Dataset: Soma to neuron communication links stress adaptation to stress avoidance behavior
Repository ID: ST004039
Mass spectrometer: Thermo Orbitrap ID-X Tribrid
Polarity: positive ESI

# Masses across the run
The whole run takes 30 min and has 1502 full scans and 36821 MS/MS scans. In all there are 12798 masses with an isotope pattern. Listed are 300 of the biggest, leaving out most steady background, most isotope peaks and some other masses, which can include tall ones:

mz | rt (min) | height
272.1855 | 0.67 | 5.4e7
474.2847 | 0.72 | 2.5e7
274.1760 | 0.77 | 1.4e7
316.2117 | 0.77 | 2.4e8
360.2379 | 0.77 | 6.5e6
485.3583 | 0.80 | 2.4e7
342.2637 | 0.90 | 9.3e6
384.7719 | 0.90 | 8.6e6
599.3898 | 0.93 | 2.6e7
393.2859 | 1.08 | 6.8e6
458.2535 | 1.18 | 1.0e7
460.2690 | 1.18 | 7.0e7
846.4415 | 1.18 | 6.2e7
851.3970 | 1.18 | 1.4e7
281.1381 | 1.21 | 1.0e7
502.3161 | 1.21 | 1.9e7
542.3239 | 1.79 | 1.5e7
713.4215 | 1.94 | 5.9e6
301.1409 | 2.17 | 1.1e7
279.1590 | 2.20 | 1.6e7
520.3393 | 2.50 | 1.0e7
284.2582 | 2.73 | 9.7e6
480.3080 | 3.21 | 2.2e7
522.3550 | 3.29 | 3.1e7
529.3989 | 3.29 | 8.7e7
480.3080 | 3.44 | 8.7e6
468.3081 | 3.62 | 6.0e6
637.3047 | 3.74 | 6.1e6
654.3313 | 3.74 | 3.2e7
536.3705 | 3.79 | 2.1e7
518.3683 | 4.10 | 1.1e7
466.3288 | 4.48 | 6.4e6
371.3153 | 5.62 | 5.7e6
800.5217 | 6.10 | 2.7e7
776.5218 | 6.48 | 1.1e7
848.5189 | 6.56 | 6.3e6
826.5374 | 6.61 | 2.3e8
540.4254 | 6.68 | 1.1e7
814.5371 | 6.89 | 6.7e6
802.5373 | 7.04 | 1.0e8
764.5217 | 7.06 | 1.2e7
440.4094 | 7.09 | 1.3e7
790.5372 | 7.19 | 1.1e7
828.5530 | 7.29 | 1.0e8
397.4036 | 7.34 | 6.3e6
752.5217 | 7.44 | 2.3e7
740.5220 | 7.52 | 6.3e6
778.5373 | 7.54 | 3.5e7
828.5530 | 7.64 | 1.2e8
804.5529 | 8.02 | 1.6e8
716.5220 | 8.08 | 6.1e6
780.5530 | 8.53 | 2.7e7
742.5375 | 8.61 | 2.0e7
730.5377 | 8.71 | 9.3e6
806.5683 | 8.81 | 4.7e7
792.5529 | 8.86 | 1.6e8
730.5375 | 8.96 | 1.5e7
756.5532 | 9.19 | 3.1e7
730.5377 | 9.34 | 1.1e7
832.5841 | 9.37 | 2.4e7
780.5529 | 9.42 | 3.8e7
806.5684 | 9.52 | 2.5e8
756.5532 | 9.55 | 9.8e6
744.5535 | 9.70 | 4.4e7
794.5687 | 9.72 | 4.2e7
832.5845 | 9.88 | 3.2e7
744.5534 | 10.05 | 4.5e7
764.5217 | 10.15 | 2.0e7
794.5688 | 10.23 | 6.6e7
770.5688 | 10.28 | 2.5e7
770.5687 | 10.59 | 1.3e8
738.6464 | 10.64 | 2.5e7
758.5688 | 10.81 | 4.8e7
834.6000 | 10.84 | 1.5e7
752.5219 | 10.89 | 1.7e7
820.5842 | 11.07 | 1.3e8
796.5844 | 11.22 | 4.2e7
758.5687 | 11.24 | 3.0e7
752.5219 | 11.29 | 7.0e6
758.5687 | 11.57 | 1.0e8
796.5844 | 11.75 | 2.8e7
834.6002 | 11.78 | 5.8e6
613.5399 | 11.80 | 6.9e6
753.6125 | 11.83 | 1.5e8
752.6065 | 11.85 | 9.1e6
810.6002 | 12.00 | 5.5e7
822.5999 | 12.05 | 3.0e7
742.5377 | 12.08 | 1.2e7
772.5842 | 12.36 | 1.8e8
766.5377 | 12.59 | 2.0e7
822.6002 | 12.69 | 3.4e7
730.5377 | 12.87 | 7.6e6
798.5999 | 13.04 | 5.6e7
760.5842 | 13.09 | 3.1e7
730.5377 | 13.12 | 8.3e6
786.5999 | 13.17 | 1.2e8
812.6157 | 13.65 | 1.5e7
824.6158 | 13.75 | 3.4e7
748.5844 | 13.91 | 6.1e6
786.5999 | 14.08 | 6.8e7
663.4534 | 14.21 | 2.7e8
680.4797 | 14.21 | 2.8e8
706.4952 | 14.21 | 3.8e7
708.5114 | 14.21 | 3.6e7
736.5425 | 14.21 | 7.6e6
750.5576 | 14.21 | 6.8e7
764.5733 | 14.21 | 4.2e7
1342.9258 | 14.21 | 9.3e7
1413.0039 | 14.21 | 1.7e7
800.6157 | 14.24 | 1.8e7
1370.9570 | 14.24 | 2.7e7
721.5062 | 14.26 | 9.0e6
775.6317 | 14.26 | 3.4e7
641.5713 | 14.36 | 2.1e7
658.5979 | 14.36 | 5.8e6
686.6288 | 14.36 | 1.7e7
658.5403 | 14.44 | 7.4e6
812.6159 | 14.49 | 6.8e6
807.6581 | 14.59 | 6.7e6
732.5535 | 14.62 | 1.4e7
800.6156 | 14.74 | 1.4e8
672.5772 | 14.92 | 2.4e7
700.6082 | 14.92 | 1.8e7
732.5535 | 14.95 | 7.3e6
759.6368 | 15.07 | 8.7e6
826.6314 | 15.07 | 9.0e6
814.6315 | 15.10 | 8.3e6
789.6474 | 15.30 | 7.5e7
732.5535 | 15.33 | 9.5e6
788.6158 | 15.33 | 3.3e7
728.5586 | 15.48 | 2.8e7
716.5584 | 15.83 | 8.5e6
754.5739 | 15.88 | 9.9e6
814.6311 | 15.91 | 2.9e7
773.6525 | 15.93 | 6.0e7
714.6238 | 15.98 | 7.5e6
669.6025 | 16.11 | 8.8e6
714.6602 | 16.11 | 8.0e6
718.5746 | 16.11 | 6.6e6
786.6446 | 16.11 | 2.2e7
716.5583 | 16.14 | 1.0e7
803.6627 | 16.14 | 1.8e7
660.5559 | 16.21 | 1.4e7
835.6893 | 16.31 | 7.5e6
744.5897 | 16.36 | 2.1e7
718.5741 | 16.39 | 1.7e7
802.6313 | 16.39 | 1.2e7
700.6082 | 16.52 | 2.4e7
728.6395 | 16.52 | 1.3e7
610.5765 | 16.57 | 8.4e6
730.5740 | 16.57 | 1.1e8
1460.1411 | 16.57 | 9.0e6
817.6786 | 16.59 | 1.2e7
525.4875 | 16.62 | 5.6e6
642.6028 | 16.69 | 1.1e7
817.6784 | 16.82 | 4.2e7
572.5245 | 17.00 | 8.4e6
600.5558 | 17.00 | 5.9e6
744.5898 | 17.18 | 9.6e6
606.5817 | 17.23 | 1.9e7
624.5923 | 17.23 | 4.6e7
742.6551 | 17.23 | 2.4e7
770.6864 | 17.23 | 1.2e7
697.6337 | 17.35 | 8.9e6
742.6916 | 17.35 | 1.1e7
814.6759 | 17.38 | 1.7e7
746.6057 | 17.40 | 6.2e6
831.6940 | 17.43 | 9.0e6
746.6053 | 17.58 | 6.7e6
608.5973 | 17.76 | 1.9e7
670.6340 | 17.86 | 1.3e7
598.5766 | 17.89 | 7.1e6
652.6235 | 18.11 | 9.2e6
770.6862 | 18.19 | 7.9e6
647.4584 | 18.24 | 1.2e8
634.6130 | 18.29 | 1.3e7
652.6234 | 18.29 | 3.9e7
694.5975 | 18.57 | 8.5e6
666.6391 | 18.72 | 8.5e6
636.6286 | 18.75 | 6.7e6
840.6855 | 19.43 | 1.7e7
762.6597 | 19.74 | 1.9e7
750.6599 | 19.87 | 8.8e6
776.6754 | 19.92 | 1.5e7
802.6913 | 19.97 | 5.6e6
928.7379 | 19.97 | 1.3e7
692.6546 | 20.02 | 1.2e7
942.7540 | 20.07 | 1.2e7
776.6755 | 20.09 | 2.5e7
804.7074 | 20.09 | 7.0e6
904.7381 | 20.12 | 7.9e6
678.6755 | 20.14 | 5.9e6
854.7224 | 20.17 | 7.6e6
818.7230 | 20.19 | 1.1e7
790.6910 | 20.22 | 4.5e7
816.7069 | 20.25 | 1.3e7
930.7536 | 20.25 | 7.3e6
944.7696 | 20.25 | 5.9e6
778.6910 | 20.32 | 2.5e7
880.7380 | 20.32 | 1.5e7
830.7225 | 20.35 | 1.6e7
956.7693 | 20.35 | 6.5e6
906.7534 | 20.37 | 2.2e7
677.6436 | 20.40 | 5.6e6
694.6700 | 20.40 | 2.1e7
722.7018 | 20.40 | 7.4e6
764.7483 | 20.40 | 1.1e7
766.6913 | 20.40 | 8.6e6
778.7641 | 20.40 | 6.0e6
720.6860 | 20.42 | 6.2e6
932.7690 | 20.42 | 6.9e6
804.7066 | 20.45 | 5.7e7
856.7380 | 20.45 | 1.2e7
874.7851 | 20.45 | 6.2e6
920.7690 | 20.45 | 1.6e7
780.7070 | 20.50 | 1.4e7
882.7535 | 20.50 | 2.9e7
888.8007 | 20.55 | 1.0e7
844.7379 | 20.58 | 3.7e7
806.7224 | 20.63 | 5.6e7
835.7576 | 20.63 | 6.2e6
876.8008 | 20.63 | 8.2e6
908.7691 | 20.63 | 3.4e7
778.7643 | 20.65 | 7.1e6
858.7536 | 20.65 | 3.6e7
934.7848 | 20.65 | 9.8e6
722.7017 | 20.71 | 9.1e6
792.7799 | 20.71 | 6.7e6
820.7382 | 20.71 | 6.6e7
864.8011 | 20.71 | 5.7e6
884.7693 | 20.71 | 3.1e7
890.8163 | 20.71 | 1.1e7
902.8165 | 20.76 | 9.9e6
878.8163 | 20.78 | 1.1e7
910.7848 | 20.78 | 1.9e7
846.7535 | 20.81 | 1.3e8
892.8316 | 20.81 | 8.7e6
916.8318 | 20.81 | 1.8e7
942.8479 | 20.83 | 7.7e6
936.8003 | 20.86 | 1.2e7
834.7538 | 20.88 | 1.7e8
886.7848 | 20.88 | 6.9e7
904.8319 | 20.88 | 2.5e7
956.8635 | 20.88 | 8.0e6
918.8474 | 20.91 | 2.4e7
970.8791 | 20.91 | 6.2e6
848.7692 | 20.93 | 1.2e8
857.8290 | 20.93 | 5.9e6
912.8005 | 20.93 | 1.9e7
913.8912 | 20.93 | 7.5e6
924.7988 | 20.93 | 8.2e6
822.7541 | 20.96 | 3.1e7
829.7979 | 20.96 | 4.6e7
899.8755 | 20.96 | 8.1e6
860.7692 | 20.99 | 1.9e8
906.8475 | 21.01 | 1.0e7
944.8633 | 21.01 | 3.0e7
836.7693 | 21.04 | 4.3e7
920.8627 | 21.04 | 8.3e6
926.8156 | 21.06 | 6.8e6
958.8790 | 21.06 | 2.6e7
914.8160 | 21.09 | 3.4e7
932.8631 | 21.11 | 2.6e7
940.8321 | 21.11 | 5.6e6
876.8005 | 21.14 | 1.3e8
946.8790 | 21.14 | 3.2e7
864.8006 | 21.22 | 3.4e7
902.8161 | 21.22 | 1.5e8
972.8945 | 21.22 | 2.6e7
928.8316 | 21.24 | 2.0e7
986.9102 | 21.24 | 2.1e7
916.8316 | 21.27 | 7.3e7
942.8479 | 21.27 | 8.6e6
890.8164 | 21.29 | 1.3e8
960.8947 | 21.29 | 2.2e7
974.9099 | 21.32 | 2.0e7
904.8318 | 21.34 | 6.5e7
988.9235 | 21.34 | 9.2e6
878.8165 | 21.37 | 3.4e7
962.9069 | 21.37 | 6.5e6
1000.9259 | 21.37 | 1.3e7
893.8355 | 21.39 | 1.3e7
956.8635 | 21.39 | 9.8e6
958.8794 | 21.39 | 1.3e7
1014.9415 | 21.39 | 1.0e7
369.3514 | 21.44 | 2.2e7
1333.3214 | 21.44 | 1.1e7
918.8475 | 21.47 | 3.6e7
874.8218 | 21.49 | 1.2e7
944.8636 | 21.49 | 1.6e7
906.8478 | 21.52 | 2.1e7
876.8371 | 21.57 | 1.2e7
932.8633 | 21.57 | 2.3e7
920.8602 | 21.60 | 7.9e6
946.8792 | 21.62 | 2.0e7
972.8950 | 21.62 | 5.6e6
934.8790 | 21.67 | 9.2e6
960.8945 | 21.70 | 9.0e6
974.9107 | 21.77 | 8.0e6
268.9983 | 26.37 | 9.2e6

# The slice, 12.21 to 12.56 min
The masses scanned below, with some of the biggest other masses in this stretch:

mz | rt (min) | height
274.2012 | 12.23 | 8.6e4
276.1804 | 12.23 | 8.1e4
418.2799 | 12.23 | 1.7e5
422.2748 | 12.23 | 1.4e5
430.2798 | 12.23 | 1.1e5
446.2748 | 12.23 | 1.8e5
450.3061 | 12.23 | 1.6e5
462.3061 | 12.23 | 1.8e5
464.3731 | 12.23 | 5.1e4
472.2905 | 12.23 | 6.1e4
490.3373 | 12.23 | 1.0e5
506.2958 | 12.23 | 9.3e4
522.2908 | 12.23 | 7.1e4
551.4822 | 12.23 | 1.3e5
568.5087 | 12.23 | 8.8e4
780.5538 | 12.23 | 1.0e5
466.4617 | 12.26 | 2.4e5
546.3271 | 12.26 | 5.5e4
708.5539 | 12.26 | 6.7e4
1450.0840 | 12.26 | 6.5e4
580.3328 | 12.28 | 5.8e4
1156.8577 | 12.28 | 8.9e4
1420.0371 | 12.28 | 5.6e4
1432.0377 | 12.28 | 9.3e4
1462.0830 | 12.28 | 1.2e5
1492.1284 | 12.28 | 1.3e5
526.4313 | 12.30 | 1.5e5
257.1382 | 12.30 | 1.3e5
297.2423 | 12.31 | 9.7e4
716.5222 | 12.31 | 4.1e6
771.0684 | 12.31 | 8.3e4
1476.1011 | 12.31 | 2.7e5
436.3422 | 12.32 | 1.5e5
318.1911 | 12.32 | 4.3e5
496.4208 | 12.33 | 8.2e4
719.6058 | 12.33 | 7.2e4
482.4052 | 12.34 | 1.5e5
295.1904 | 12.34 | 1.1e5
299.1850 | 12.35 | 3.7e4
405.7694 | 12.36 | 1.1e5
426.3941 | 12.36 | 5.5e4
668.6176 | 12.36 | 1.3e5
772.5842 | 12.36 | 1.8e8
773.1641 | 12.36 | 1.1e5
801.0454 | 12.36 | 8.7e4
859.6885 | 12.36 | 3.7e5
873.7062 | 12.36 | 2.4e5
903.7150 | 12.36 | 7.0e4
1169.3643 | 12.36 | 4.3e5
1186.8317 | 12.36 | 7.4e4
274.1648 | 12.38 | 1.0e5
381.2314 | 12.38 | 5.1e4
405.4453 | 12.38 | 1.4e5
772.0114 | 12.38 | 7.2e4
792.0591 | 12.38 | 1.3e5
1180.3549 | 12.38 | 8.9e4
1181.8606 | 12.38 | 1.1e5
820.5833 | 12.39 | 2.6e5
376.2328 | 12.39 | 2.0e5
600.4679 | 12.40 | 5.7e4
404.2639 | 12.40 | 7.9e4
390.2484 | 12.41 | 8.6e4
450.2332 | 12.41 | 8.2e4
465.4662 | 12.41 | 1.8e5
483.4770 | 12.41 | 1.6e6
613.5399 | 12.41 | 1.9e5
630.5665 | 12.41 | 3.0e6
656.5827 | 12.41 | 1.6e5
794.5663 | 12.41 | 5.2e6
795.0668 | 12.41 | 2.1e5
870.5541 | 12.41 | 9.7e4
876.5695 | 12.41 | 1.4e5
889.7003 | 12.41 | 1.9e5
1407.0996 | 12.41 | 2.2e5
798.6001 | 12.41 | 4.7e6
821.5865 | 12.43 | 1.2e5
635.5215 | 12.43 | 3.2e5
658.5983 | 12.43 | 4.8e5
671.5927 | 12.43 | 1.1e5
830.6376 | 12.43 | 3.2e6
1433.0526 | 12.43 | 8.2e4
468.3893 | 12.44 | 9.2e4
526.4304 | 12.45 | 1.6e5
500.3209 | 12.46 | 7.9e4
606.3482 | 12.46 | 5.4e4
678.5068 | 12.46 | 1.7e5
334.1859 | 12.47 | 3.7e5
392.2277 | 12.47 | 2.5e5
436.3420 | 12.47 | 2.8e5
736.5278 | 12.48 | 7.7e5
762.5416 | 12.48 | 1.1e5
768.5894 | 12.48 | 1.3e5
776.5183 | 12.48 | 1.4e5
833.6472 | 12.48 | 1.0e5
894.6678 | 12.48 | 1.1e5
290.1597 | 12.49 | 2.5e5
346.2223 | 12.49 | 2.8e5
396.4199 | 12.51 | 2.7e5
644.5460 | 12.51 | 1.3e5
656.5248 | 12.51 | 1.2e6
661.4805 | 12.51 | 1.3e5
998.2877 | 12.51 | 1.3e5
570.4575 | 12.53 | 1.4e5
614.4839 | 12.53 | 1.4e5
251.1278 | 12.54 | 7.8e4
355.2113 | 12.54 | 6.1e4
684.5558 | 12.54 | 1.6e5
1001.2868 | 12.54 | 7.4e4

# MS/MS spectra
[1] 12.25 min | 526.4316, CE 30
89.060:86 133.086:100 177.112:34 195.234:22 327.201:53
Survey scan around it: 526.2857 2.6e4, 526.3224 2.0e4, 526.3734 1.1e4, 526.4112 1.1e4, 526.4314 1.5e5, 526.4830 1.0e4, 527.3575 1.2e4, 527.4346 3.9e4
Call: Likely formula C27H56O8 ([M+NH4]+, ion C27H60NO8+). Confidence 0.98.
Chance of each structure for C27H56O8 [M+NH4]+: CCCCCCCCCCCCCOCCOCCOCCOCCOCCOCCOCCO 19%; CCCCCCCCCCCC(C)OCCOCCOCCOCCOCCOCCOCCO (in silico) 10%; other 71%
Peaks: 327.201: C14H31O8+

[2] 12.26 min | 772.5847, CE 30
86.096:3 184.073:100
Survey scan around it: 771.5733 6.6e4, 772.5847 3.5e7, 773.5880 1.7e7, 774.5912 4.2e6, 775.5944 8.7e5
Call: Likely formula C43H82NO8P ([M+H]+, ion C43H83NO8P+). Confidence 0.99.
Peaks: 184.073: C5H15NO4P+

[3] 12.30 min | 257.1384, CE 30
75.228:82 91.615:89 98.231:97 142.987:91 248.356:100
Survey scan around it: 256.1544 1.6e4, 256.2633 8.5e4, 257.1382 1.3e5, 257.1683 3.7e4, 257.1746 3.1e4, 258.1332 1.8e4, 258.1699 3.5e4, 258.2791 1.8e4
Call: Best ion formula, uncertain: C13H21O5+. Another ion of the same compound would help confirm this. Some main peaks are unassigned, so the spectrum may be mixed.

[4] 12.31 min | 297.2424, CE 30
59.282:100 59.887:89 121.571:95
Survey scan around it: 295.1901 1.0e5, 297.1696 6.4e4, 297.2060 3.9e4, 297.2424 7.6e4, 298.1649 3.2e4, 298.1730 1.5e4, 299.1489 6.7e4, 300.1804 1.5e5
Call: Best ion formula, uncertain: C18H33O3+. A better scan would help confirm this. Some main peaks are unassigned, so the spectrum may be mixed. The spectrum may be mixed.

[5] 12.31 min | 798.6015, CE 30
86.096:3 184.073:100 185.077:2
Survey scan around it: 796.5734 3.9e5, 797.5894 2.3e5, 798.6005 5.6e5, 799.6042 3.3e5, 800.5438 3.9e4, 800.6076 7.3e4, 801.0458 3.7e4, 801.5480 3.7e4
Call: Best ion formula, uncertain: C45H85NO8P+.
Peaks: 184.073: C5H15NO4P+

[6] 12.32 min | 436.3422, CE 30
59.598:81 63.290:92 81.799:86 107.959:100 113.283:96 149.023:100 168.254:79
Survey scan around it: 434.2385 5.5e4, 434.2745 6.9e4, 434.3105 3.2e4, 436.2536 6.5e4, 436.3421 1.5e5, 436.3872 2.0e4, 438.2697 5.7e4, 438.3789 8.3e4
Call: Composition C26H46NO4+; not identified further. A better scan would help confirm this. Some main peaks are unassigned, so the spectrum may be mixed.

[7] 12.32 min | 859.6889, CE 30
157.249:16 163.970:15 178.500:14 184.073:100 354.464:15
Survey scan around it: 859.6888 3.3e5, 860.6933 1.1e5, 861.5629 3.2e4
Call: Likely formula C48H92NO8P ([M+NH4]+, ion C48H96N2O8P+). A better scan would help confirm this. Confidence 0.77.
Peaks: 184.073: C5H15NO4P+

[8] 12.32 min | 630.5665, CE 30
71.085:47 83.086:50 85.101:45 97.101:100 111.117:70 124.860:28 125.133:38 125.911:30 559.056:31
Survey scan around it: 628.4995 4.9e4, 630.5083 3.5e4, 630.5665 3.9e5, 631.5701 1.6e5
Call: Likely formula C37H72O6 ([M+NH4]+, ion C37H76NO6+). Confidence 0.92.
Chance of each structure for C37H72O6 [M+NH4]+: CC(CCCCCCCCCCCCCCCCCCCCCCCCCCCCC(=O)O)OC1OC(C)C(O)CC1O 17%; other 83%
Peaks: 71.085: C5H11+; 83.086: C6H11+; 85.101: C6H13+; 97.101: C7H13+; 111.117: C8H15+; 125.133: C9H17+

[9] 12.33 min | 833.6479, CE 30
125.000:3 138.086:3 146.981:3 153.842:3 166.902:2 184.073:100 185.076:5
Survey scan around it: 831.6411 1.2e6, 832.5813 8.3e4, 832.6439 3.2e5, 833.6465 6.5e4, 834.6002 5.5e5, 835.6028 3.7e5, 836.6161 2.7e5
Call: Best ion formula, uncertain: C47H91N2NaO6P+. Confidence 0.67.

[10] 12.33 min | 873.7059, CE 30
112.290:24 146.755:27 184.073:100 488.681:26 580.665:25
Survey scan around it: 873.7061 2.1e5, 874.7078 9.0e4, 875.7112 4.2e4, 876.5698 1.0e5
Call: Best ion formula, uncertain: C49H98N2O8P+.

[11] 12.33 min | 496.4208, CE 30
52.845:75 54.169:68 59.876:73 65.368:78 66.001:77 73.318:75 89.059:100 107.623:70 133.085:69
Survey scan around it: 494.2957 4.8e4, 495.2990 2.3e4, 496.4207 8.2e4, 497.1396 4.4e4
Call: Best ion formula, uncertain: C26H58NO7+. Some main peaks are unassigned, so the spectrum may be mixed.

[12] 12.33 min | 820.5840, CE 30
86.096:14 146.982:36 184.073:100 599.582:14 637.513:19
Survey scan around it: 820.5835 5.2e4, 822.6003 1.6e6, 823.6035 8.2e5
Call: Composition C45H84NNaO8P+; not identified further. Another ion of the same compound would help confirm this. Confidence 0.96.
Peaks: 86.096: C5H12N+; 146.982: C2H5NaO4P+

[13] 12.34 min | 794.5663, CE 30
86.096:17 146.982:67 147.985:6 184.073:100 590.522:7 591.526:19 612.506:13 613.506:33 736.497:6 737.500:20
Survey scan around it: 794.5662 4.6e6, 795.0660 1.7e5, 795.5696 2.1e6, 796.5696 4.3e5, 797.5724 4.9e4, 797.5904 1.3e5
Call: Best ion formula, uncertain: C43H82NNaO8P+. Confidence 0.74.
Peaks: 86.096: C5H12N+; 146.982: C2H5NaO4P+; 612.506: C38H69NaO4+•

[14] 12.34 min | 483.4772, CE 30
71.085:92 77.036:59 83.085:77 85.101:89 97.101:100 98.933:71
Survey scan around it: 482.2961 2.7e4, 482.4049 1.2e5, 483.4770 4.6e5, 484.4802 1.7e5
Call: Best ion formula, uncertain: C31H63O3+. A better scan would help confirm this. Confidence 0.87.
Chance of each structure for C31H62O3 [M+H]+: Methyl 30-hydroxytriacontanoate, COC(=O)CCCCCCCCCCCCCCCCCCCCCCCCCCCCCO 23%; omega-hydroxyhentriacontanoic acid, O=C(O)CCCCCCCCCCCCCCCCCCCCCCCCCCCCCCO 8%; methyl (5S)-5-hydroxytriacontanoate, CCCCCCCCCCCCCCCCCCCCCCCCCC(O)CCCC(=O)OC 3%; other 66%
Peaks: 71.085: C5H11+; 83.085: C6H11+; 85.101: C6H13+; 97.101: C7H13+

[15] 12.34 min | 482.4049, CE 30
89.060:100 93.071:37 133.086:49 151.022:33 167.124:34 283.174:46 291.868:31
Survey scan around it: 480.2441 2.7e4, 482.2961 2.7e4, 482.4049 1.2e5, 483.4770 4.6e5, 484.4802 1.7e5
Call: Likely formula C25H52O7 ([M+NH4]+, ion C25H56NO7+). Confidence 0.93.
Peaks: 283.174: C12H27O7+

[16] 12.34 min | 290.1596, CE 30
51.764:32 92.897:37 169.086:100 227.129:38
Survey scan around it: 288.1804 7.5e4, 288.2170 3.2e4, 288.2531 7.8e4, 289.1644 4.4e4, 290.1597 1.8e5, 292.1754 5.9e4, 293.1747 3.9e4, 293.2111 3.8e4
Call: Best ion formula, uncertain: C13H24NO6+.

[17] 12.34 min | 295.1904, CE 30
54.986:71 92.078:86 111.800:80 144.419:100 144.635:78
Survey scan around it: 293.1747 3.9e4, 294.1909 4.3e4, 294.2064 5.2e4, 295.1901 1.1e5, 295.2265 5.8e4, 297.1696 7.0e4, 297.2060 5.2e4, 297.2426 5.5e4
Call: Best ion formula, uncertain: C17H27O4+. A better scan would help confirm this. Some main peaks are unassigned, so the spectrum may be mixed.

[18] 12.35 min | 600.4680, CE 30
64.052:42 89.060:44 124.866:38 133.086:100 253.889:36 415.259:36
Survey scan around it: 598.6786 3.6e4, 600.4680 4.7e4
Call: Best ion formula, uncertain: C30H66NO10+. A better scan would help confirm this.

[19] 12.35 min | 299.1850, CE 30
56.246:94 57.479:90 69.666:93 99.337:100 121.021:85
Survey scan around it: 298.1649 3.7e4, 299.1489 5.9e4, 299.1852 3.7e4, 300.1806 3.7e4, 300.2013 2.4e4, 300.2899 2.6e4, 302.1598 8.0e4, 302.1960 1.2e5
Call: Best ion formula, uncertain: C16H27O5+. Another ion of the same compound would help confirm this. Some main peaks are unassigned, so the spectrum may be mixed. The spectrum may be mixed.

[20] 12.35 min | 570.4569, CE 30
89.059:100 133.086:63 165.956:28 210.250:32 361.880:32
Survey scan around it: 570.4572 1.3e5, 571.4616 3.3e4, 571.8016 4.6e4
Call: Best ion formula, uncertain: C29H64NO9+. Confidence 0.62.
Peaks: 89.059: C4H9O2+; 133.086: C6H13O3+

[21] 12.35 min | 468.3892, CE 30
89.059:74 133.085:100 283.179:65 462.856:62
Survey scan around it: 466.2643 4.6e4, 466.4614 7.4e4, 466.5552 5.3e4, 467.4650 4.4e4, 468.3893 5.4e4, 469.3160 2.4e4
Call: Likely formula C24H50O7 ([M+NH4]+, ion C24H54NO7+). Confidence 0.72.
Chance of each structure for C24H50O7 [M+NH4]+: Hexaethylene glycol monododecyl ether, CCCCCCCCCCCCOCCOCCOCCOCCOCCOCCO 29%; other 71%

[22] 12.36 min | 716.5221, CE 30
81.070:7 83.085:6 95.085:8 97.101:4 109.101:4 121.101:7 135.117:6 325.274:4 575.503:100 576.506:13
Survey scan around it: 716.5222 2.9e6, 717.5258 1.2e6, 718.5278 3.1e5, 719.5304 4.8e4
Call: Lipid: PE 34:2 (C39H74NO8P, [M+H]+).
Peaks: 81.070: C6H9+; 83.085: C6H11+; 95.085: C7H11+; 97.101: C7H13+; 109.101: C8H13+; 121.101: C9H13+; 135.117: C10H15+; 575.503: C37H67O4+

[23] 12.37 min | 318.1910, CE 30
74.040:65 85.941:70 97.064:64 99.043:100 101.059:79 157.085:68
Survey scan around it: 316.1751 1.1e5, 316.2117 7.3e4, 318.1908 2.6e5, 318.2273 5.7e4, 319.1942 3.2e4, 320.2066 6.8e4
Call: Best ion formula, uncertain: C15H28NO6+. A better scan would help confirm this. Confidence 0.69.
Peaks: 97.064: C6H9O+; 99.043: C5H7O2+; 101.059: C5H9O2+; 157.085: C8H13O3+

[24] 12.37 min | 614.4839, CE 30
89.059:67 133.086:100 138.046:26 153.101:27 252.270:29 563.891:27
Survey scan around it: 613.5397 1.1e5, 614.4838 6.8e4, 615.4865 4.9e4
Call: Best ion formula, uncertain: C31H68NO10+. Confidence 0.52.
Chance of each structure for C31H64O10 [M+NH4]+: CCCCCCCCCCCCCOCCOCCOCCOCCOCCOCCOCCOCCOCCO 16%; other 84%
Peaks: 89.059: C4H9O2+; 133.086: C6H13O3+; 138.046: C11H6+•

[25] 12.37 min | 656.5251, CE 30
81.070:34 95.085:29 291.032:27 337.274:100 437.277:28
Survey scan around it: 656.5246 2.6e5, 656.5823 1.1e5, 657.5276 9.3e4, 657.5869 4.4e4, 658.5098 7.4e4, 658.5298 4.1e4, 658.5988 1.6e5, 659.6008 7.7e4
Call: Likely formula C41H66O5 ([M+NH4]+, ion C41H70NO5+). Confidence 0.97.
Peaks: 81.070: C6H9+; 95.085: C7H11+; 337.274: C21H37O3+

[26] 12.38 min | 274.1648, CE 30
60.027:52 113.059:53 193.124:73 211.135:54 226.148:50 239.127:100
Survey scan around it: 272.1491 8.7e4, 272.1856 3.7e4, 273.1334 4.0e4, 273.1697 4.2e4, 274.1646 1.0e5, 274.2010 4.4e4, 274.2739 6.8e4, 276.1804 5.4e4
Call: Best ion formula, uncertain: C13H24NO5+. A better scan would help confirm this. The spectrum may be mixed.

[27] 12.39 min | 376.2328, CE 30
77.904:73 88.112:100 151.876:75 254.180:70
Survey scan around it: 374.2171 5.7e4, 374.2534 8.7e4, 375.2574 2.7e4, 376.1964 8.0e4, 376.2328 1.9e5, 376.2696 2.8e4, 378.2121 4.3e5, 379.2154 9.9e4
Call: Best ion formula, uncertain: C18H34NO7+. A better scan would help confirm this. Some main peaks are unassigned, so the spectrum may be mixed.

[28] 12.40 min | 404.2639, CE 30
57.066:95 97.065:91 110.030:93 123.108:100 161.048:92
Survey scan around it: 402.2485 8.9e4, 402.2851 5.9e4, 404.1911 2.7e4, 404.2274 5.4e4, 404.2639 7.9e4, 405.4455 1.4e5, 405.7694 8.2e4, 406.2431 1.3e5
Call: Best ion formula, uncertain: C20H38NO7+. Another ion of the same compound would help confirm this. Some main peaks are unassigned, so the spectrum may be mixed. The spectrum may be mixed.

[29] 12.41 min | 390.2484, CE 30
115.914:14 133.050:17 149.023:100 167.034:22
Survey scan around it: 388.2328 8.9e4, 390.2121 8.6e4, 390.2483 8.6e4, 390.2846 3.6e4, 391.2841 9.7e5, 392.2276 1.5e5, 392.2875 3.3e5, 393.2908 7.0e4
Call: Best ion formula, uncertain: C19H36NO7+. Another ion of the same compound would help confirm this. Confidence 0.55. The spectrum may be mixed.
Peaks: 133.050: C5H9O4+; 149.023: C8H5O3+; 167.034: C8H7O4+

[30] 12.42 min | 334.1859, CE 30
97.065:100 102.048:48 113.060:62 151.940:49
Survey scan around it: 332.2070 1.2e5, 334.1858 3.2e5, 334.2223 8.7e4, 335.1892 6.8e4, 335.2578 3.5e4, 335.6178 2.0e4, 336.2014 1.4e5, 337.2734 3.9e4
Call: Best ion formula, uncertain: C15H28NO7+. A better scan would help confirm this. Confidence 0.89.
Peaks: 97.065: C6H9O+; 113.060: C6H9O2+

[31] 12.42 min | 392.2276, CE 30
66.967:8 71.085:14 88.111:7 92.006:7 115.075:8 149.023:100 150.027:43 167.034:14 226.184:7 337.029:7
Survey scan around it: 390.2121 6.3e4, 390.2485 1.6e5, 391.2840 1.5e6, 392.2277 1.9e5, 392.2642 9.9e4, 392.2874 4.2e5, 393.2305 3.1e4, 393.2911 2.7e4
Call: Tentatively CCC=CCC1C(CC(=O)O)CCC1OC1OC(CO)C(O)C(O)C1O or a related isomer (C18H30O8, [M+NH4]+). This spectrum alone may not be enough to confirm it. Confidence 0.51. The spectrum may be mixed.
Chance of each structure for C18H30O8 [M+NH4]+: CCC=CCC1C(CC(=O)O)CCC1OC1OC(CO)C(O)C(O)C1O 27%; CCC=CCC1CCC(OC2OC(CO)C(O)C(O)C2O)C1CC(=O)O 4%; other 69%
Peaks: 71.085: C5H11+; 115.075: C6H11O2+; 149.023: C8H5O3+; 167.034: C8H7O4+

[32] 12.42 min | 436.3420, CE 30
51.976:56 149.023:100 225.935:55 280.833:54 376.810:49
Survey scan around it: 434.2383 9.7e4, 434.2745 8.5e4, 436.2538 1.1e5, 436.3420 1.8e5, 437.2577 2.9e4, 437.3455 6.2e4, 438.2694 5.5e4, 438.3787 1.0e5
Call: Best ion formula, uncertain: C26H46NO4+. Some main peaks are unassigned, so the spectrum may be mixed.

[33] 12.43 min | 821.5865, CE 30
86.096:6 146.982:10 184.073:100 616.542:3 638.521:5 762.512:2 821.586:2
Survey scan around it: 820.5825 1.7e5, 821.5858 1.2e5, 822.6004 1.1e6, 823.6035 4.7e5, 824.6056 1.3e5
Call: Best ion formula, uncertain: C47H83NO8P+.

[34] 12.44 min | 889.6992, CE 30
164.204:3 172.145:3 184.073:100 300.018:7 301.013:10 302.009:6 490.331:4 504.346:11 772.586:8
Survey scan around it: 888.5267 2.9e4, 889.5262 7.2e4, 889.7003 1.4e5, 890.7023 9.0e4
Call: A weak lead: PS O-43:2, C49H94NO9P, [M+NH4]+. A better scan would help confirm this. Confidence 0.67.
Peaks: 184.073: C5H15NO4P+

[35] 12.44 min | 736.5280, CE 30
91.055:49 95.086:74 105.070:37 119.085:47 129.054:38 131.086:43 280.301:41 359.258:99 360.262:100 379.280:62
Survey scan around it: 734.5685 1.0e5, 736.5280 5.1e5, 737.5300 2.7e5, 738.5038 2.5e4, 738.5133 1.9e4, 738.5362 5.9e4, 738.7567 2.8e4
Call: Best ion formula, uncertain: C42H75NO7P+. A better scan would help confirm this. Confidence 0.72.
Peaks: 91.055: C7H7+; 95.086: C7H11+; 105.070: C8H9+; 119.085: C9H11+; 129.054: C6H9O3+

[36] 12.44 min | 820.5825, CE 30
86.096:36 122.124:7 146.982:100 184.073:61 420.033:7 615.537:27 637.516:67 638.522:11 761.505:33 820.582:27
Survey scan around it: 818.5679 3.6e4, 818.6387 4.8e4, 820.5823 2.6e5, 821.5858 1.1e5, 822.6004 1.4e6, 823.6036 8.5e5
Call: Composition C47H83NO8P+; not identified further. A better scan would help confirm this. Confidence 0.92.
Peaks: 86.096: C5H12N+; 184.073: C5H15NO4P+; 615.537: C43H69NO+•; 820.582: C47H83NO8P+ (precursor)

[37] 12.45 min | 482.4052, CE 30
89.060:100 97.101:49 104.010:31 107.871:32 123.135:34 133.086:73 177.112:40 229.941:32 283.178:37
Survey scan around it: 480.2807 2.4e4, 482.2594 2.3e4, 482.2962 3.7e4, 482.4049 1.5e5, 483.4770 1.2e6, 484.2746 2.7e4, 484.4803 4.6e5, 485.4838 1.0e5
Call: Tentatively CCCCCCCCCCCCCOCCOCCOCCOCCOCCOCCO or a related isomer (C25H52O7, [M+NH4]+). Confidence 0.51.
Chance of each structure for C25H52O7 [M+NH4]+: CCCCCCCCCCCCCOCCOCCOCCOCCOCCOCCO 42%; other 58%
Peaks: 97.101: C7H13+

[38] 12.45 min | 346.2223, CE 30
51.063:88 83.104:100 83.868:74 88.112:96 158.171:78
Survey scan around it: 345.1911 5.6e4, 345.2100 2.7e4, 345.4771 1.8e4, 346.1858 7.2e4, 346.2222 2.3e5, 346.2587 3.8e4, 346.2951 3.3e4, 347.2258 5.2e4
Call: Best ion formula, uncertain: C17H32NO6+. A better scan would help confirm this. Some main peaks are unassigned, so the spectrum may be mixed.

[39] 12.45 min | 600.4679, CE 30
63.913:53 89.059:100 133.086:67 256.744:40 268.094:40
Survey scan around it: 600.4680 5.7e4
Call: Tentatively Polidocanol, CCCCCCCCCCCCOCCOCCOCCOCCOCCOCCOCCOCCOCCO or a related isomer (C30H62O10, [M+NH4]+). Confidence 0.69. Class: Organooxygen compounds.
Chance of each structure for C30H62O10 [M+NH4]+: Polidocanol, CCCCCCCCCCCCOCCOCCOCCOCCOCCOCCOCCOCCOCCO 32%; CCCCCCOCCOCCOCCOCCOCCOCCOCCOCCOCCOCCCCCC 9%; CCCCCCCOCCOCCOCCOCCOCCOCCOCCOCCOCCOCCCCC 7%; other 52%
Peaks: 89.059: C4H9O2+; 133.086: C6H13O3+

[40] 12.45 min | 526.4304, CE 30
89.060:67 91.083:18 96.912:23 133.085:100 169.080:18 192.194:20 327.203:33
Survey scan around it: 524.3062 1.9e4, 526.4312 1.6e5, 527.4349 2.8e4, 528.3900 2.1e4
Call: Likely formula C27H56O8 ([M+NH4]+, ion C27H60NO8+). A better scan would help confirm this. Confidence 0.83.
Chance of each structure for C27H56O8 [M+NH4]+: CCCCCCCCCCCCCOCCOCCOCCOCCOCCOCCOCCO 21%; CCCCCCCCCCCC(C)OCCOCCOCCOCCOCCOCCOCCO (in silico) 5%; other 74%

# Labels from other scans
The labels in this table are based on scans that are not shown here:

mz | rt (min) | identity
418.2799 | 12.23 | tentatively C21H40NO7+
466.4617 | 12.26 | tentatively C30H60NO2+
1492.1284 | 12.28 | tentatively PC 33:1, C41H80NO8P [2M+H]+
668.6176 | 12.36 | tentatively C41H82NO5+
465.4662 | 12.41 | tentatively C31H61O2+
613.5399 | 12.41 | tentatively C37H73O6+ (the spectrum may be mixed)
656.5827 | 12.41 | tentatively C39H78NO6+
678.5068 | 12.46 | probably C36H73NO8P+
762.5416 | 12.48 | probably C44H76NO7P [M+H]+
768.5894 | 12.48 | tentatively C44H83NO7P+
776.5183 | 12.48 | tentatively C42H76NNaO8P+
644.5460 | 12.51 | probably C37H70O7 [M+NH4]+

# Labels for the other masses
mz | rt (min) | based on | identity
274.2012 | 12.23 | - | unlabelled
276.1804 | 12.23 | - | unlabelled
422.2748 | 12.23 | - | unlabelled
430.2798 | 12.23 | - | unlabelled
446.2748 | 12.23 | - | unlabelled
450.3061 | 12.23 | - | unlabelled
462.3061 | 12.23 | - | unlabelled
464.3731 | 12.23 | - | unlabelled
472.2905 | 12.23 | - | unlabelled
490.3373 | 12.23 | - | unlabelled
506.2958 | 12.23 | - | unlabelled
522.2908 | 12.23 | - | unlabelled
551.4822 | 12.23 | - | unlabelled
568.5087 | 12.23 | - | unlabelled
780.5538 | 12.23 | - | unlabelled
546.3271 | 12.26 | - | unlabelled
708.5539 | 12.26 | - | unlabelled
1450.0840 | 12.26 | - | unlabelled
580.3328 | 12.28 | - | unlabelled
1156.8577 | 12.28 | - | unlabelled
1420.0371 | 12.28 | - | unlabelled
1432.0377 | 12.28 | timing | probably [2M+H]+ of the molecule that gives 716.5222 (PE 34:2)
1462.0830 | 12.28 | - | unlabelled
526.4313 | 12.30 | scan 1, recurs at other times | probably C27H56O8 [M+NH4]+ (perhaps background, or a peak's tail)
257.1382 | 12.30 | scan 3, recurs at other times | tentatively C13H21O5+ (the spectrum may be mixed) (perhaps background, or a peak's tail)
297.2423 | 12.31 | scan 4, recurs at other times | tentatively C18H33O3+ (the spectrum may be mixed) (perhaps background, or a peak's tail)
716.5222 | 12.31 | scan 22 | PE 34:2, C39H74NO8P [M+H]+
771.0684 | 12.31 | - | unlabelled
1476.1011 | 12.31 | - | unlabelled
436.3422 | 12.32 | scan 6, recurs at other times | probably C26H46NO4+ (the spectrum may be mixed) (perhaps background, or a peak's tail)
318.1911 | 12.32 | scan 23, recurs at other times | tentatively C15H28NO6+ (perhaps background, or a peak's tail)
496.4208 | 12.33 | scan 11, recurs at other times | tentatively C26H58NO7+ (the spectrum may be mixed) (perhaps background, or a peak's tail)
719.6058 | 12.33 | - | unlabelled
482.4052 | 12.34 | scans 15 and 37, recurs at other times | tentatively CCCCCCCCCCCCCOCCOCCOCCOCCOCCOCCO or an isomer, C25H52O7 [M+NH4]+, usually a lab contaminant (perhaps background, or a peak's tail)
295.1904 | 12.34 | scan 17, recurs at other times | tentatively C17H27O4+ (the spectrum may be mixed) (perhaps background, or a peak's tail)
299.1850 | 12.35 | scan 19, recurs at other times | tentatively C16H27O5+ (the spectrum may be mixed) (perhaps background, or a peak's tail)
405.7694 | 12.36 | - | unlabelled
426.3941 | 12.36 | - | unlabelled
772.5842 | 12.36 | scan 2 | probably C43H82NO8P [M+H]+
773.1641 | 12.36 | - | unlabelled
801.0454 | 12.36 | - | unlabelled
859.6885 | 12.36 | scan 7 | probably C48H92NO8P [M+NH4]+
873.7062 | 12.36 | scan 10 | tentatively C49H98N2O8P+
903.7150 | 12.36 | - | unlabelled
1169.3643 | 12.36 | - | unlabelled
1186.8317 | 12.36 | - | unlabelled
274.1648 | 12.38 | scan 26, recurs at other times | tentatively C13H24NO5+ (the spectrum may be mixed) (perhaps background, or a peak's tail)
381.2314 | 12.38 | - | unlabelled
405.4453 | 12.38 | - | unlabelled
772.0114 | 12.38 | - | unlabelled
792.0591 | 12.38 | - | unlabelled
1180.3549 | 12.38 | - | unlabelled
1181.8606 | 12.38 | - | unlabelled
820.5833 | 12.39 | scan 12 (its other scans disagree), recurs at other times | probably C45H84NNaO8P+ (perhaps background, or a peak's tail)
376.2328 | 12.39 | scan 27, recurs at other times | tentatively C18H34NO7+ (the spectrum may be mixed) (perhaps background, or a peak's tail)
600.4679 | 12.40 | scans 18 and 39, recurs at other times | tentatively Polidocanol or an isomer, C30H62O10 [M+NH4]+, usually a lab contaminant (perhaps background, or a peak's tail)
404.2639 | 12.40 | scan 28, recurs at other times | tentatively C20H38NO7+ (the spectrum may be mixed) (perhaps background, or a peak's tail)
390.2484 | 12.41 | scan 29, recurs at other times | tentatively C19H36NO7+ (the spectrum may be mixed) (perhaps background, or a peak's tail)
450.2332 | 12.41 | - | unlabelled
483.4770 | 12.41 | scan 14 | tentatively C31H63O3+
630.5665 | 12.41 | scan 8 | probably C37H72O6 [M+NH4]+
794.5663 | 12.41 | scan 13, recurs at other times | tentatively C43H82NNaO8P+ (perhaps background, or a peak's tail)
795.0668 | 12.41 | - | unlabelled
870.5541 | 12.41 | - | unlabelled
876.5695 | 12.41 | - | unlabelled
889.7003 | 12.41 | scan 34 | tentatively PS O-43:2, C49H94NO9P [M+NH4]+
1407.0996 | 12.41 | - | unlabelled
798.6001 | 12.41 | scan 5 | tentatively C45H85NO8P+
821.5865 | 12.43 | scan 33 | perhaps an isotope peak of C47H83NO8P+
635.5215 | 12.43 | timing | probably [M+Na]+ of the molecule that gives 630.5665 (C37H72O6)
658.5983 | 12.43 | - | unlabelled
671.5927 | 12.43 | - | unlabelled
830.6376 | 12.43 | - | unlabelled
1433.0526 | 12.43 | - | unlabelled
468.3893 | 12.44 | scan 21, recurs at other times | probably C24H50O7 [M+NH4]+ (perhaps background, or a peak's tail)
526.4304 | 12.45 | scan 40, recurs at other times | probably C27H56O8 [M+NH4]+ (perhaps background, or a peak's tail)
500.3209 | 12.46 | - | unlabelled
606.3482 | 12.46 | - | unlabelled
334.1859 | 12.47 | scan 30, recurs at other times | tentatively C15H28NO7+ (perhaps background, or a peak's tail)
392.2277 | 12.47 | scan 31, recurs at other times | tentatively CCC=CCC1C(CC(=O)O)CCC1OC1OC(CO)C(O)C(O)C1O or an isomer, C18H30O8 [M+NH4]+ (the spectrum may be mixed) (perhaps background, or a peak's tail)
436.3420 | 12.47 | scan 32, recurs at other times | tentatively C26H46NO4+ (the spectrum may be mixed) (perhaps background, or a peak's tail)
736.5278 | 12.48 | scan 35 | tentatively C42H75NO7P+
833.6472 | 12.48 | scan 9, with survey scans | probably an isotope peak of 830.6376, and not the ion that its scan alone suggests
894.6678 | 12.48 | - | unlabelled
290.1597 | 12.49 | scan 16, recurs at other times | tentatively C13H24NO6+ (perhaps background, or a peak's tail)
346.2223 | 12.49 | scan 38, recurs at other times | tentatively C17H32NO6+ (the spectrum may be mixed) (perhaps background, or a peak's tail)
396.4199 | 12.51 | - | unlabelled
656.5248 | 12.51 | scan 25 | probably C41H66O5 [M+NH4]+
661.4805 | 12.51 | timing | probably [M+Na]+ of the molecule that gives 656.5248 (C41H66O5)
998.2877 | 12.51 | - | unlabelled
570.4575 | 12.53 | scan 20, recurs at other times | tentatively C29H64NO9+ (perhaps background, or a peak's tail)
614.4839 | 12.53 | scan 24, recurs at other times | tentatively C31H68NO10+ (perhaps background, or a peak's tail)
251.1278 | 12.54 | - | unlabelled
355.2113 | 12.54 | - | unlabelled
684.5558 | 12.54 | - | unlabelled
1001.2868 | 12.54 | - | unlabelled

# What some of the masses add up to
- At 12.31 min, 2 masses probably come from one molecule, PE 34:2 (C39H74NO8P): 716.5222 [M+H]+ and 1432.0377 [2M+H]+.
- At 12.41 min, 2 masses probably come from one molecule, C37H72O6: 630.5665 [M+NH4]+ and 635.5215 [M+Na]+.
- At 12.51 min, 2 masses probably come from one molecule, C41H66O5: 656.5248 [M+NH4]+ and 661.4805 [M+Na]+.